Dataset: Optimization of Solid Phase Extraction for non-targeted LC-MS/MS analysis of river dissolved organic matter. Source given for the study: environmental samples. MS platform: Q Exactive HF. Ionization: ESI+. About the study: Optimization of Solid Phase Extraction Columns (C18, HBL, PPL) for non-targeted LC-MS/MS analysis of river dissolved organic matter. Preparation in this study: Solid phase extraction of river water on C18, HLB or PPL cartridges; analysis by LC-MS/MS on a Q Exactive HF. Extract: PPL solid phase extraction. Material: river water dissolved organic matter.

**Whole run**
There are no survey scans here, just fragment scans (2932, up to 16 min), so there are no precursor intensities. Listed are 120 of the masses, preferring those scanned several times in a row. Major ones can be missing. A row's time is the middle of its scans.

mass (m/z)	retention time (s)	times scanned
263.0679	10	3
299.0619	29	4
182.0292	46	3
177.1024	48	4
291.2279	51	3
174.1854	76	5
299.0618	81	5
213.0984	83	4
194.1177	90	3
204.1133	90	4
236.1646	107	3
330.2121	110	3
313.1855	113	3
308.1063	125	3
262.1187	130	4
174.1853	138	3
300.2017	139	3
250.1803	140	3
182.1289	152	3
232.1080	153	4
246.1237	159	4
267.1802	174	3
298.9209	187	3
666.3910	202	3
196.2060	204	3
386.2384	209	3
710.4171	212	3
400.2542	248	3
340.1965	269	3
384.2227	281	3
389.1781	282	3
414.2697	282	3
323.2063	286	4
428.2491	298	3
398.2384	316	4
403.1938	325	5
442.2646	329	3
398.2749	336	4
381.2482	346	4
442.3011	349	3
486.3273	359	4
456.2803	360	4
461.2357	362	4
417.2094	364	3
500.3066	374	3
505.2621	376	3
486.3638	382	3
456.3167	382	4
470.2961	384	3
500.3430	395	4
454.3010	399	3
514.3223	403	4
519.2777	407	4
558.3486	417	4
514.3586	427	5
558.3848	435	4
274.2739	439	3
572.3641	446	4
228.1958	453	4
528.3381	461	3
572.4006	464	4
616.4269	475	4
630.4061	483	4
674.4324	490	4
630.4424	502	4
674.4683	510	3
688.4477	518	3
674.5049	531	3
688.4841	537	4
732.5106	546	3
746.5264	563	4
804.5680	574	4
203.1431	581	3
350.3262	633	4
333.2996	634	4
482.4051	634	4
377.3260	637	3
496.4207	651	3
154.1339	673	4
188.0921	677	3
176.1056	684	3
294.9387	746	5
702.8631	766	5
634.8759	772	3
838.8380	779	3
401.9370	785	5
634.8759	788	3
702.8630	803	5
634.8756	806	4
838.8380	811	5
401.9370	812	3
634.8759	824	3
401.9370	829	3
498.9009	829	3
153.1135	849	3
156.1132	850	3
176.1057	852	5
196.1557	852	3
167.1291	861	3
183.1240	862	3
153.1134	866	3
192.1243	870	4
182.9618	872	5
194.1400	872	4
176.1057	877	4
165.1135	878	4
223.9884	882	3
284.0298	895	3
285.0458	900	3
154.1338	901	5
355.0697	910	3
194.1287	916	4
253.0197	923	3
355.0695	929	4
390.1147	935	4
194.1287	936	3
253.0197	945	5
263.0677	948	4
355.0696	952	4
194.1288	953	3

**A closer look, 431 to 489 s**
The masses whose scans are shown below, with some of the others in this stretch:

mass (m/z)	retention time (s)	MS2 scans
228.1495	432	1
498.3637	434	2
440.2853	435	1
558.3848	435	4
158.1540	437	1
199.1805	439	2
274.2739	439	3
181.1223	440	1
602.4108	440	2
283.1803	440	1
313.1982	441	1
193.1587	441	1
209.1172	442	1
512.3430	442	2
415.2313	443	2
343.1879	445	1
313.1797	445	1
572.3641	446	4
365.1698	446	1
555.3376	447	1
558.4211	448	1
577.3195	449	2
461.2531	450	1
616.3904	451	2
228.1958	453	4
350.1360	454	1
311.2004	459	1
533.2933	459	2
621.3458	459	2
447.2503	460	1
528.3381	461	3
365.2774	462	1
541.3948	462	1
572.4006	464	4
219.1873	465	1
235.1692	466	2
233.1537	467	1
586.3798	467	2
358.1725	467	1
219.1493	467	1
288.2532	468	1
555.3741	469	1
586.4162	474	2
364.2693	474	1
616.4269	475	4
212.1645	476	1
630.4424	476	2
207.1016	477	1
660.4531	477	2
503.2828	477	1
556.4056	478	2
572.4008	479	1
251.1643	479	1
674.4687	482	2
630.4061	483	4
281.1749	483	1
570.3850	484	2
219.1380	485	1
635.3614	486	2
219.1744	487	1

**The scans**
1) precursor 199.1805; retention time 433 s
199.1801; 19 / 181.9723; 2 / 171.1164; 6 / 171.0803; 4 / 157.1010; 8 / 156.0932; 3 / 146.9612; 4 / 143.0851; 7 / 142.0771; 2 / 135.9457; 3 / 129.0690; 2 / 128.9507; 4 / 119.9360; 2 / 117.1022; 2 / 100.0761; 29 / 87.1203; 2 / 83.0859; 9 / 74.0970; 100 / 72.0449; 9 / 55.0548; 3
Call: Likely formula C11H22N2O ([M+H]+, ion C11H23N2O+). Likely class: Organic carbonic acids and derivatives.
Candidates for C11H22N2O [M+H]+, with the chance of each: 3-cyclohexyl-1,1-diethylurea, CCN(CC)C(=O)NC1CCCCC1, p=0.46 | not listed, p=0.54
Assigned peaks: 72.0449 C3H6NO+ (C8H17N lost) | 74.0970 C4H12N+ (C7H11NO lost) | 83.0859 C6H11+ (C5H12N2O lost) | 100.0761 C5H10NO+ (C6H13N lost) | 199.1801 precursor

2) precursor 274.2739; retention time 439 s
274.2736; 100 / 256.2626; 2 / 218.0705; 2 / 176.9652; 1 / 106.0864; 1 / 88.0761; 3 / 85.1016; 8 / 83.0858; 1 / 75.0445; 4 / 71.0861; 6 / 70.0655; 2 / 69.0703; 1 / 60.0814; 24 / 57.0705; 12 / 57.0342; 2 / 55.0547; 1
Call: Ion formula C16H36NO2+; adduct and structure open.
Assigned peaks: 57.0342 C3H5O+ | 57.0705 C4H9+ | 60.0814 C3H10N+ | 70.0655 C4H8N+ | 71.0861 C5H11+ | 75.0445 C3H7O2+ (C13H29N lost) | 83.0858 C6H11+ | 85.1016 C6H13+ (C10H23NO2 lost) | 88.0761 C4H10NO+ (C12H26O lost) | 106.0864 C4H12NO2+ (C12H24 lost) | 274.2736 precursor

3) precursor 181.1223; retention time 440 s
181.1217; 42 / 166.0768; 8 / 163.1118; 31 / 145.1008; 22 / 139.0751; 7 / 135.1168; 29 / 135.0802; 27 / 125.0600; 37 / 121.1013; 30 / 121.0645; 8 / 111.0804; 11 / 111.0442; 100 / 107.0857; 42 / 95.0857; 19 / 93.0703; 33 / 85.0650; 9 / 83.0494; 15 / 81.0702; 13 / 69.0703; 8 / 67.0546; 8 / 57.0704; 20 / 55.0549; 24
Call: Likely formula C11H16O2 ([M+H]+, ion C11H17O2+).
Assigned peaks: 55.0549 C4H7+ (C7H10O2 lost) | 57.0704 C4H9+ (C7H8O2 lost) | 67.0546 C5H7+ (C6H10O2 lost) | 69.0703 C5H9+ (C6H8O2 lost) | 81.0702 C6H9+ (C5H8O2 lost) | 83.0494 C5H7O+ (C6H10O lost) | 85.0650 C5H9O+ (C6H8O lost) | 93.0703 C7H9+ (C4H8O2 lost) | 95.0857 C7H11+ (C4H6O2 lost) | 107.0857 C8H11+ (C3H6O2 lost) | 111.0442 C6H7O2+ (C5H10 lost) | 111.0804 C7H11O+ (C4H6O lost) | 121.0645 C8H9O+ (C3H8O lost) | 121.1013 C9H13+ (C2H4O2 lost) | 125.0600 C7H9O2+ (C4H8 lost) | 135.0802 C9H11O+ (C2H6O lost) | 135.1168 C10H15+ (CH2O2 lost) | 139.0751 C8H11O2+ (C3H6 lost) | 145.1008 C11H13+ (2 H2O lost) | 163.1118 C11H15O+ (H2O lost) | 181.1217 precursor

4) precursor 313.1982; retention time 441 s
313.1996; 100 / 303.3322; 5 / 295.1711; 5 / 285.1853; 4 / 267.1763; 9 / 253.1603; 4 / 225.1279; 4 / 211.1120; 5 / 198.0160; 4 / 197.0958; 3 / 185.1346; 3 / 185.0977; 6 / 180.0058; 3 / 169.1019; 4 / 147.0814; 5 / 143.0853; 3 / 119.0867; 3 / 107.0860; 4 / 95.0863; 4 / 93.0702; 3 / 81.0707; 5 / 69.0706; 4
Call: Small ions: 143.0853 C11H11+, 107.0860 C8H11+, 93.0702 C7H9+.

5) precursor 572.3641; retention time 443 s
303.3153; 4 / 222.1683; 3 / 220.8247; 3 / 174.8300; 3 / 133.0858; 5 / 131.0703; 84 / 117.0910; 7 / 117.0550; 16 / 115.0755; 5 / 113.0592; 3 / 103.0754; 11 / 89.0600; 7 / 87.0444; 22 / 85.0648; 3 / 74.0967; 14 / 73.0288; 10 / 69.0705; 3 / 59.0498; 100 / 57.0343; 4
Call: Likely formula C26H50O12 ([M+NH4]+, ion C26H54NO12+).
Assigned peaks: 59.0498 C3H7O+ | 73.0288 C3H5O2+ | 87.0444 C4H7O2+ | 89.0600 C4H9O2+ | 103.0754 C5H11O2+ | 115.0755 C6H11O2+ | 117.0550 C5H9O3+ | 117.0910 C6H13O2+ | 131.0703 C6H11O3+ | 133.0858 C6H13O3+

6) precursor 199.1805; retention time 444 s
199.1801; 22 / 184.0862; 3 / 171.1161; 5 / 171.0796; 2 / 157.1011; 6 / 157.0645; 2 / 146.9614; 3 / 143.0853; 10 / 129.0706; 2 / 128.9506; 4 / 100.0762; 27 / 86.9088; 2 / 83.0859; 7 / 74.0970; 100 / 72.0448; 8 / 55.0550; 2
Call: Likely formula C11H22N2O ([M+H]+, ion C11H23N2O+). Likely class: Organic carbonic acids and derivatives.
Candidates for C11H22N2O [M+H]+, with the chance of each: 3-cyclohexyl-1,1-diethylurea, CCN(CC)C(=O)NC1CCCCC1, p=0.46 | not listed, p=0.54
Assigned peaks: 72.0448 C3H6NO+ (C8H17N lost) | 74.0970 C4H12N+ (C7H11NO lost) | 83.0859 C6H11+ (C5H12N2O lost) | 100.0762 C5H10NO+ (C6H13N lost) | 199.1801 precursor

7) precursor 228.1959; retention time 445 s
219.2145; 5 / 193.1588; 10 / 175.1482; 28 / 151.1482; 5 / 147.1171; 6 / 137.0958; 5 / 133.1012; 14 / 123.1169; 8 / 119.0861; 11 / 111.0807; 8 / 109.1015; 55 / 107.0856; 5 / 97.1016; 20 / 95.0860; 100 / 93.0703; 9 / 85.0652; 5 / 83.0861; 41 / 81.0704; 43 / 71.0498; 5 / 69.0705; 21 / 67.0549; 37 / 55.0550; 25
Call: Ion formula C13H26NO2+; adduct and structure open. Likely class: Fatty Acyls.
Assigned peaks: 55.0550 C4H7+ (C9H19NO2 lost) | 67.0549 C5H7+ (C8H19NO2 lost) | 69.0705 C5H9+ (C8H17NO2 lost) | 71.0498 C4H7O+ (C9H19NO lost) | 81.0704 C6H9+ (C7H17NO2 lost) | 83.0861 C6H11+ (C7H15NO2 lost) | 85.0652 C5H9O+ (C8H17NO lost) | 93.0703 C7H9+ | 95.0860 C7H11+ (C6H15NO2 lost) | 97.1016 C7H13+ (C6H13NO2 lost) | 107.0856 C8H11+ | 109.1015 C8H13+ (C5H13NO2 lost) | 111.0807 C7H11O+ (C6H15NO lost) | 119.0861 C9H11+ | 123.1169 C9H15+ (C4H11NO2 lost) | 133.1012 C10H13+ | 147.1171 C11H15+ | 151.1482 C11H19+ (C2H7NO2 lost) | 175.1482 C13H19+ (2 H2O + NH3 lost) | 193.1588 C13H21O+ (H2O + NH3 lost)

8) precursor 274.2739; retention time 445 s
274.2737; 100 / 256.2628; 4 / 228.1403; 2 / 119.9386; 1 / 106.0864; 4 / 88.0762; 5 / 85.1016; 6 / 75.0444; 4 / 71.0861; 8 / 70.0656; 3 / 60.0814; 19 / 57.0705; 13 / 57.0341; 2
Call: Ion formula C16H36NO2+; adduct and structure open.
Assigned peaks: 57.0341 C3H5O+ | 57.0705 C4H9+ | 60.0814 C3H10N+ | 70.0656 C4H8N+ | 71.0861 C5H11+ | 75.0444 C3H7O2+ (C13H29N lost) | 85.1016 C6H13+ (C10H23NO2 lost) | 88.0762 C4H10NO+ (C12H26O lost) | 106.0864 C4H12NO2+ (C12H24 lost) | 256.2628 C16H34NO+ (H2O lost) | 274.2737 precursor

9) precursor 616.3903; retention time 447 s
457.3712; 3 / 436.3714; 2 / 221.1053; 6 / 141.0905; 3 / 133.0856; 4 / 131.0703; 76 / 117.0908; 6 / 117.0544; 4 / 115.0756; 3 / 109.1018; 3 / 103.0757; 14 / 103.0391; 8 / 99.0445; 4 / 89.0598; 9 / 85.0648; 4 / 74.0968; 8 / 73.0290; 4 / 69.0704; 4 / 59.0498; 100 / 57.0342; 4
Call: Likely formula C28H54O13 ([M+NH4]+, ion C28H58NO13+). Likely class: Carboxylic acids and derivatives.
Candidates for C28H54O13 [M+NH4]+, with the chance of each: CC(C)(C)OC(=O)COCCOCCOCCOCCOCCOCCOCCOCCOCC(=O)OC(C)(C)C, p=0.12 | not listed, p=0.88
Assigned peaks: 57.0342 C3H5O+ | 59.0498 C3H7O+ | 89.0598 C4H9O2+ | 99.0445 C5H7O2+ | 103.0391 C4H7O3+ | 103.0757 C5H11O2+ | 117.0544 C5H9O3+ | 117.0908 C6H13O2+ | 131.0703 C6H11O3+

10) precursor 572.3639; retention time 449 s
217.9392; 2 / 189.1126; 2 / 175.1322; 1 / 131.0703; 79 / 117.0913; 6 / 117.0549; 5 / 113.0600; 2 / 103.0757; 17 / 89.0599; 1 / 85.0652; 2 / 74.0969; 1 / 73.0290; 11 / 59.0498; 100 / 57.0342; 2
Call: Likely formula C26H50O12 ([M+NH4]+, ion C26H54NO12+).
Assigned peaks: 59.0498 C3H7O+ | 73.0290 C3H5O2+ | 103.0757 C5H11O2+ | 117.0549 C5H9O3+ | 117.0913 C6H13O2+ | 131.0703 C6H11O3+

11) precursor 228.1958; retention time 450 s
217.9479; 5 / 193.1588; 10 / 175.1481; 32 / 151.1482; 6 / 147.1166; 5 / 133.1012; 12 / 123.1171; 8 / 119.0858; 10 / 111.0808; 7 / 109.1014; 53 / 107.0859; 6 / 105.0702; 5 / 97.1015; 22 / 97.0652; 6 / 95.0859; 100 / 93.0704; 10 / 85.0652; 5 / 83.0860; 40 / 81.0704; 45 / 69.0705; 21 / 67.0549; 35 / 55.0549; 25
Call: Ion formula C13H26NO2+; adduct and structure open. Likely class: Fatty Acyls.
Assigned peaks: 55.0549 C4H7+ (C9H19NO2 lost) | 67.0549 C5H7+ (C8H19NO2 lost) | 69.0705 C5H9+ (C8H17NO2 lost) | 81.0704 C6H9+ (C7H17NO2 lost) | 83.0860 C6H11+ (C7H15NO2 lost) | 85.0652 C5H9O+ (C8H17NO lost) | 93.0704 C7H9+ | 95.0859 C7H11+ (C6H15NO2 lost) | 97.0652 C6H9O+ (C7H17NO lost) | 97.1015 C7H13+ (C6H13NO2 lost) | 105.0702 C8H9+ | 107.0859 C8H11+ | 109.1014 C8H13+ (C5H13NO2 lost) | 111.0808 C7H11O+ (C6H15NO lost) | 119.0858 C9H11+ | 123.1171 C9H15+ (C4H11NO2 lost) | 133.1012 C10H13+ | 147.1166 C11H15+ | 151.1482 C11H19+ (C2H7NO2 lost) | 175.1481 C13H19+ (2 H2O + NH3 lost) | 193.1588 C13H21O+ (H2O + NH3 lost)

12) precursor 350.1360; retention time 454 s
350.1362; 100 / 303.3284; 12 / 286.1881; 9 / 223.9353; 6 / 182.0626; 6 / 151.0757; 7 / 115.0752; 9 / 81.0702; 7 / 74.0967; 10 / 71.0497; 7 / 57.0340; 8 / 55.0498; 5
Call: Ion formula C19H21NNaO4+; adduct and structure open. This ion alone may not settle the call.
Assigned peaks: 57.0340 C3H5O+ | 71.0497 C4H7O+ | 74.0967 C4H12N+ | 81.0702 C6H9+ | 115.0752 C6H11O2+ | 151.0757 C9H11O2+ (C10H10NNaO2 lost) | 350.1362 precursor

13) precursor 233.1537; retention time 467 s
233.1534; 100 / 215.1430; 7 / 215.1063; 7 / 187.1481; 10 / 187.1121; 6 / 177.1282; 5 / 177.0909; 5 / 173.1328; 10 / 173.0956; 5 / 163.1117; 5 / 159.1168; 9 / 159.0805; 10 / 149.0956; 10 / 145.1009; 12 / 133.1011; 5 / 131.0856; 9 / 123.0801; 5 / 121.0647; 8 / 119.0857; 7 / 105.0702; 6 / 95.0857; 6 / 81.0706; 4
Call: Ion formula C15H21O2+; adduct and structure open.
Candidates for C15H20O2 [M+H]+, with the chance of each: C=C1C(=O)OC2CC3(C)CCCC(=C)C3CC12, p=0.15 | not listed, p=0.85
Assigned peaks: 81.0706 C6H9+ (C9H12O2 lost) | 95.0857 C7H11+ (C8H10O2 lost) | 105.0702 C8H9+ (C7H12O2 lost) | 119.0857 C9H11+ (C6H10O2 lost) | 121.0647 C8H9O+ (C7H12O lost) | 123.0801 C8H11O+ (C7H10O lost) | 131.0856 C10H11+ (C5H10O2 lost) | 133.1011 C10H13+ (C5H8O2 lost) | 145.1009 C11H13+ (C4H8O2 lost) | 149.0956 C10H13O+ (C5H8O lost) | 159.0805 C11H11O+ (C4H10O lost) | 159.1168 C12H15+ (C3H6O2 lost) | 163.1117 C11H15O+ (C4H6O lost) | 173.0956 C12H13O+ (C3H8O lost) | 173.1328 C13H17+ (C2H4O2 lost) | 177.0909 C11H13O2+ (C4H8 lost) | 177.1282 C12H17O+ (C3H4O lost) | 187.1121 C13H15O+ (C2H6O lost) | 187.1481 C14H19+ (CH2O2 lost) | 215.1430 C15H19O+ (H2O lost) | 233.1534 precursor

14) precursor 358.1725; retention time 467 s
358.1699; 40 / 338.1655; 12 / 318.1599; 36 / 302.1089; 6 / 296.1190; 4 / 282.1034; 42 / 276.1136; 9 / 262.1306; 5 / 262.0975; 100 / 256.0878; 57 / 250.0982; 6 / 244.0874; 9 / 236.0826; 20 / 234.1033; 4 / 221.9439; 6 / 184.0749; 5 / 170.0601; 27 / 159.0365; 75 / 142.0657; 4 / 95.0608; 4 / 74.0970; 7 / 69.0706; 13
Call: Mass differences fit HF to 338.1655. Small ions: 74.0970 C4H12N+.

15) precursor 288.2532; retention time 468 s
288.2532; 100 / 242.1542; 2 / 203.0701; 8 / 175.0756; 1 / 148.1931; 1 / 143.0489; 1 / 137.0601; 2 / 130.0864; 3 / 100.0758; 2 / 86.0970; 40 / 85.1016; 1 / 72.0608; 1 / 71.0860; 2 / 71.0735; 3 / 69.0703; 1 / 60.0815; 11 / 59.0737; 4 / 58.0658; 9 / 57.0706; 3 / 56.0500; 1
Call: Ion formula C16H34NO3+; adduct and structure open.
Assigned peaks: 57.0706 C4H9+ | 58.0658 C3H8N+ | 60.0815 C3H10N+ | 71.0860 C5H11+ | 86.0970 C5H12N+ | 100.0758 C5H10NO+ (C11H24O2 lost) | 130.0864 C6H12NO2+ (C10H22O lost) | 288.2532 precursor

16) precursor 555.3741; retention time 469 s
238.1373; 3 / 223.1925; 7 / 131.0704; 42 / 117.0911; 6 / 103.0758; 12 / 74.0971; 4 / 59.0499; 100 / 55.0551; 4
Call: Ion formula C27H55O11+; adduct and structure open.
Assigned peaks: 59.0499 C3H7O+ | 103.0758 C5H11O2+ | 117.0911 C6H13O2+ | 131.0704 C6H11O3+

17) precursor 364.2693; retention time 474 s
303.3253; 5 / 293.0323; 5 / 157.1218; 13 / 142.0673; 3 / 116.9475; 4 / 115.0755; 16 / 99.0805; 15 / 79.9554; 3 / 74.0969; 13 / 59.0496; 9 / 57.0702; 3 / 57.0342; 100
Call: Likely formula C18H34O6 ([M+NH4]+, ion C18H38NO6+).
Assigned peaks: 57.0342 C3H5O+ | 59.0496 C3H7O+ | 99.0805 C6H11O+ | 115.0755 C6H11O2+ | 157.1218 C9H17O2+

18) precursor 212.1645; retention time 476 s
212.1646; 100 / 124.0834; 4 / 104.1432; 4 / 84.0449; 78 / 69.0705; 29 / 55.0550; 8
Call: Ion formula C12H22NO2+; adduct and structure open.
Assigned peaks: 55.0550 C4H7+ (C8H15NO2 lost) | 69.0705 C5H9+ (C7H13NO2 lost) | 84.0449 C4H6NO+ (C8H16O lost) | 212.1646 precursor

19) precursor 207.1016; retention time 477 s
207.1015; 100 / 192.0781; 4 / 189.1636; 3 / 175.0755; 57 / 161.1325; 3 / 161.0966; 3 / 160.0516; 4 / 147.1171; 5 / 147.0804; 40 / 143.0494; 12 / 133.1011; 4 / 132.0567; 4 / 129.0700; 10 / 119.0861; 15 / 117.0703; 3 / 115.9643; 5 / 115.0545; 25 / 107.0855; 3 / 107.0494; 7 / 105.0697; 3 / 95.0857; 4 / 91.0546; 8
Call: Level 3: related to the [M+H-H2O]+ ion of Sinapyl alcohol, COc1cc(C=CCO)cc(OC)c1O, with +CH2 (+14.0157 Da). Ion formula C12H15O3+. The formula is firmer than the structure.
Assigned peaks: 91.0546 C7H7+ (C5H8O3 lost) | 105.0697 C8H9+ (C4H6O3 lost) | 115.0545 C9H7+ (C3H8O3 lost) | 117.0703 C9H9+ (C3H6O3 lost) | 119.0861 C9H11+ (C3H4O3 lost) | 129.0700 C10H9+ (C2H6O3 lost) | 143.0494 C10H7O+ | 147.0804 C10H11O+ (C2H4O2 lost) | 175.0755 C11H11O2+ (CH4O lost) | 207.1015 precursor

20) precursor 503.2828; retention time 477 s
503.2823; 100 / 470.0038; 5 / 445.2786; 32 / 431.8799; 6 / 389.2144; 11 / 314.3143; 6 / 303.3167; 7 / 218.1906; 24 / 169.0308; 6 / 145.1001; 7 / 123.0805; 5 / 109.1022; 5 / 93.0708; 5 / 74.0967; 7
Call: Small ions: 123.0805 C8H11O+, 74.0967 C4H12N+.

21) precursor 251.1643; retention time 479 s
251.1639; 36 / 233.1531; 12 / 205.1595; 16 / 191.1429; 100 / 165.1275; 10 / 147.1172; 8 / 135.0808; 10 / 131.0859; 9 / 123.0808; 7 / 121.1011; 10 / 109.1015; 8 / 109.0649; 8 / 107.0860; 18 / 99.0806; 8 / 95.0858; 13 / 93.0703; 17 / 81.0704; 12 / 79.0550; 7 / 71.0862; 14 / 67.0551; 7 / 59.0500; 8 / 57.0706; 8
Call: Ion formula C15H23O3+; adduct and structure open.
Assigned peaks: 57.0706 C4H9+ (C11H14O3 lost) | 59.0500 C3H7O+ (C12H16O2 lost) | 67.0551 C5H7+ (C10H16O3 lost) | 71.0862 C5H11+ (C10H12O3 lost) | 79.0550 C6H7+ (C9H16O3 lost) | 81.0704 C6H9+ (C9H14O3 lost) | 93.0703 C7H9+ (C8H14O3 lost) | 95.0858 C7H11+ (C8H12O3 lost) | 99.0806 C6H11O+ (C9H12O2 lost) | 107.0860 C8H11+ (C7H12O3 lost) | 109.0649 C7H9O+ (C8H14O2 lost) | 109.1015 C8H13+ (C7H10O3 lost) | 121.1011 C9H13+ (C6H10O3 lost) | 123.0808 C8H11O+ (C7H12O2 lost) | 131.0859 C10H11+ (C5H12O3 lost) | 135.0808 C9H11O+ (C6H12O2 lost) | 147.1172 C11H15+ (C4H8O3 lost) | 165.1275 C11H17O+ (C4H6O2 lost) | 191.1429 C13H19O+ (C2H4O2 lost) | 205.1595 C14H21O+ (CH2O2 lost) | 233.1531 C15H21O2+ (H2O lost) | 251.1639 precursor

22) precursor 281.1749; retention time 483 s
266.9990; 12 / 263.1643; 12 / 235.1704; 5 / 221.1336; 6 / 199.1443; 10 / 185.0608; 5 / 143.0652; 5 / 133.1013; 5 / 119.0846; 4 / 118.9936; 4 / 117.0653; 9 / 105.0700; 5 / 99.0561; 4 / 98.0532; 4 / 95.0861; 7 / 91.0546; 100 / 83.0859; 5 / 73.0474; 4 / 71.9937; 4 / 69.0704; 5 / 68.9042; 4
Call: Ion formula C16H25O4+; adduct and structure open.
Assigned peaks: 69.0704 C5H9+ | 83.0859 C6H11+ (C10H14O4 lost) | 91.0546 C7H7+ (C9H18O4 lost) | 95.0861 C7H11+ (C9H14O4 lost) | 105.0700 C8H9+ (C8H16O4 lost) | 133.1013 C10H13+ (C6H12O4 lost) | 235.1704 C15H23O2+ (CH2O2 lost) | 263.1643 C16H23O3+ (H2O lost)

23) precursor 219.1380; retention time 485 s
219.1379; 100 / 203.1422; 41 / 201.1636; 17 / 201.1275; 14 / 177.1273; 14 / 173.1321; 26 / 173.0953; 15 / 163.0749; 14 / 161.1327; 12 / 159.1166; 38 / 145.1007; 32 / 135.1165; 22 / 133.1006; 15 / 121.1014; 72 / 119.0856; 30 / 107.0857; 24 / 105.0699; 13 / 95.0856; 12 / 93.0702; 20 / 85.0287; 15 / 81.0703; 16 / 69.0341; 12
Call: Ion formula C14H19O2+; adduct and structure open.
Assigned peaks: 69.0341 C4H5O+ (C10H14O lost) | 81.0703 C6H9+ (C8H10O2 lost) | 85.0287 C4H5O2+ (C10H14 lost) | 93.0702 C7H9+ (C7H10O2 lost) | 95.0856 C7H11+ (C7H8O2 lost) | 105.0699 C8H9+ (C6H10O2 lost) | 107.0857 C8H11+ (C6H8O2 lost) | 119.0856 C9H11+ (C5H8O2 lost) | 121.1014 C9H13+ (C5H6O2 lost) | 133.1006 C10H13+ (C4H6O2 lost) | 135.1165 C10H15+ (C4H4O2 lost) | 145.1007 C11H13+ (C3H6O2 lost) | 159.1166 C12H15+ (C2H4O2 lost) | 161.1327 C12H17+ (C2H2O2 lost) | 163.0749 C10H11O2+ (C4H8 lost) | 173.0953 C12H13O+ (C2H6O lost) | 173.1321 C13H17+ (CH2O2 lost) | 177.1273 C12H17O+ (C2H2O lost) | 201.1275 C14H17O+ (H2O lost) | 219.1379 precursor

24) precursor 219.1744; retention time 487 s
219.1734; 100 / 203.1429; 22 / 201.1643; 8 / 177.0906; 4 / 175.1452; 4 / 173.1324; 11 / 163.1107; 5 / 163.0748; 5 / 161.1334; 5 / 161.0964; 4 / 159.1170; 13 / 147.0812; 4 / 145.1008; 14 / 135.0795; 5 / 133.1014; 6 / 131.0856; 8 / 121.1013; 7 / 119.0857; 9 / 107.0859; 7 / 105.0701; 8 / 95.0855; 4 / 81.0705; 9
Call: Ion formula C15H23O+; adduct and structure open.
Assigned peaks: 81.0705 C6H9+ (C9H14O lost) | 95.0855 C7H11+ (C8H12O lost) | 105.0701 C8H9+ (C7H14O lost) | 107.0859 C8H11+ (C7H12O lost) | 119.0857 C9H11+ (C6H12O lost) | 121.1013 C9H13+ (C6H10O lost) | 131.0856 C10H11+ (C5H12O lost) | 133.1014 C10H13+ (C5H10O lost) | 145.1008 C11H13+ (C4H10O lost) | 147.0812 C10H11O+ (C5H12 lost) | 159.1170 C12H15+ (C3H8O lost) | 161.0964 C11H13O+ (C4H10 lost) | 161.1334 C12H17+ (C3H6O lost) | 173.1324 C13H17+ (C2H6O lost) | 201.1643 C15H21+ (H2O lost) | 203.1429 C14H19O+ (CH4 lost) | 219.1734 precursor

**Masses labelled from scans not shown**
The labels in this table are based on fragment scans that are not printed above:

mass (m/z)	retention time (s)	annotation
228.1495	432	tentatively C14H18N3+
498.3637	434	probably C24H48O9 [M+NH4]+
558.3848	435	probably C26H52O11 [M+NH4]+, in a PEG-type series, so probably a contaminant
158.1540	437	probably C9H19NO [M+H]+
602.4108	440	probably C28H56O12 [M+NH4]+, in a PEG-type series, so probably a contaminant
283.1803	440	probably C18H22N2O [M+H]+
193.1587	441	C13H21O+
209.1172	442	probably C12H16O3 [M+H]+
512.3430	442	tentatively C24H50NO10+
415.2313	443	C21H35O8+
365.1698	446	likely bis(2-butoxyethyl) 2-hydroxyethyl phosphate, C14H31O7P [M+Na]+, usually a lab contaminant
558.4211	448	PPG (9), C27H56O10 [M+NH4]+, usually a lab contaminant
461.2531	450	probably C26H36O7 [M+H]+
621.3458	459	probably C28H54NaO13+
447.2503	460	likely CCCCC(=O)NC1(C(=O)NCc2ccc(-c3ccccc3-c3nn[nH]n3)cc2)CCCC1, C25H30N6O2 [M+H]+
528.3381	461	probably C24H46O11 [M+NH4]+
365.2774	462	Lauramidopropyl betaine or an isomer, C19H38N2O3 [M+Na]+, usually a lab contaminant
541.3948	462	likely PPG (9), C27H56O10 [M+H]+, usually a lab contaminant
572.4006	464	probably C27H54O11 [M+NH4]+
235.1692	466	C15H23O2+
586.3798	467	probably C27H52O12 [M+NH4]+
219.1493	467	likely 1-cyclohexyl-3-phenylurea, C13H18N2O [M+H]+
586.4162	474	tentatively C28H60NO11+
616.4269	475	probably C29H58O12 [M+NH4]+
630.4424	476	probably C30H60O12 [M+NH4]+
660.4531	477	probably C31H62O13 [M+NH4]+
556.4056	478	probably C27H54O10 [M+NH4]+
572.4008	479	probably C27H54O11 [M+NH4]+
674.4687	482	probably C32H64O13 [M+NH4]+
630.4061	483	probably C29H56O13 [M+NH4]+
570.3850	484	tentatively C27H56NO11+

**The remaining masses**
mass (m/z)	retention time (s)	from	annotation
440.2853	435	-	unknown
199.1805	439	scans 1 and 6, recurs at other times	probably C11H22N2O [M+H]+ (perhaps background, or a peak's tail)
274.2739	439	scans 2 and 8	C16H36NO2+
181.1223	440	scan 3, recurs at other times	probably C11H16O2 [M+H]+ (perhaps background, or a peak's tail)
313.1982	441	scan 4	unknown
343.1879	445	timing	probably [M+H]+ of the molecule that gives 365.1698 (likely bis(2-butoxyethyl) 2-hydroxyethyl phosphate), usually a lab contaminant
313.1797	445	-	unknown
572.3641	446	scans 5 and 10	probably C26H50O12 [M+NH4]+
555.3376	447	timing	probably [M+H]+ of the molecule that gives 572.3641 (C26H50O12)
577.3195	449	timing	probably [M+Na]+ of the molecule that gives 572.3641 (C26H50O12)
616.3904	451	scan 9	probably C28H54O13 [M+NH4]+
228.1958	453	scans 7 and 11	C13H26NO2+
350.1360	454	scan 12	probably C19H21NNaO4+
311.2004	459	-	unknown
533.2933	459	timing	probably [M+Na]+ of the molecule that gives 528.3381 (C24H46O11)
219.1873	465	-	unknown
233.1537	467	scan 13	C15H21O2+
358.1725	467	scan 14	unknown
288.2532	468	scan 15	C16H34NO3+
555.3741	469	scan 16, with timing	probably [M+H]+ of the molecule that gives 572.4006 (C27H54O11)
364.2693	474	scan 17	probably C18H34O6 [M+NH4]+
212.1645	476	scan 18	C12H22NO2+
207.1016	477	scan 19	C12H15O3+
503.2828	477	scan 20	unknown
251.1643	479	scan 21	C15H23O3+
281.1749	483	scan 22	C16H25O4+
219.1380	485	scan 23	C14H19O2+
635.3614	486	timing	probably [M+Na]+ of the molecule that gives 630.4061 (C29H56O13)
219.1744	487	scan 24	C15H23O+

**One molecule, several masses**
- At 446 s, 3 masses probably come from one molecule, C26H50O12: 572.3641 [M+NH4]+, 555.3376 [M+H]+ and 577.3195 [M+Na]+.
- At 446 s, 2 masses probably come from one molecule, likely bis(2-butoxyethyl) 2-hydroxyethyl phosphate (C14H31O7P), usually a lab contaminant: 365.1698 [M+Na]+ and 343.1879 [M+H]+.
- At 461 s, 2 masses probably come from one molecule, C24H46O11: 528.3381 [M+NH4]+ and 533.2933 [M+Na]+.
- At 464 s, 2 masses probably come from one molecule, C27H54O11: 572.4006 [M+NH4]+ and 555.3741 [M+H]+.
- At 483 s, 2 masses probably come from one molecule, C29H56O13: 630.4061 [M+NH4]+ and 635.3614 [M+Na]+.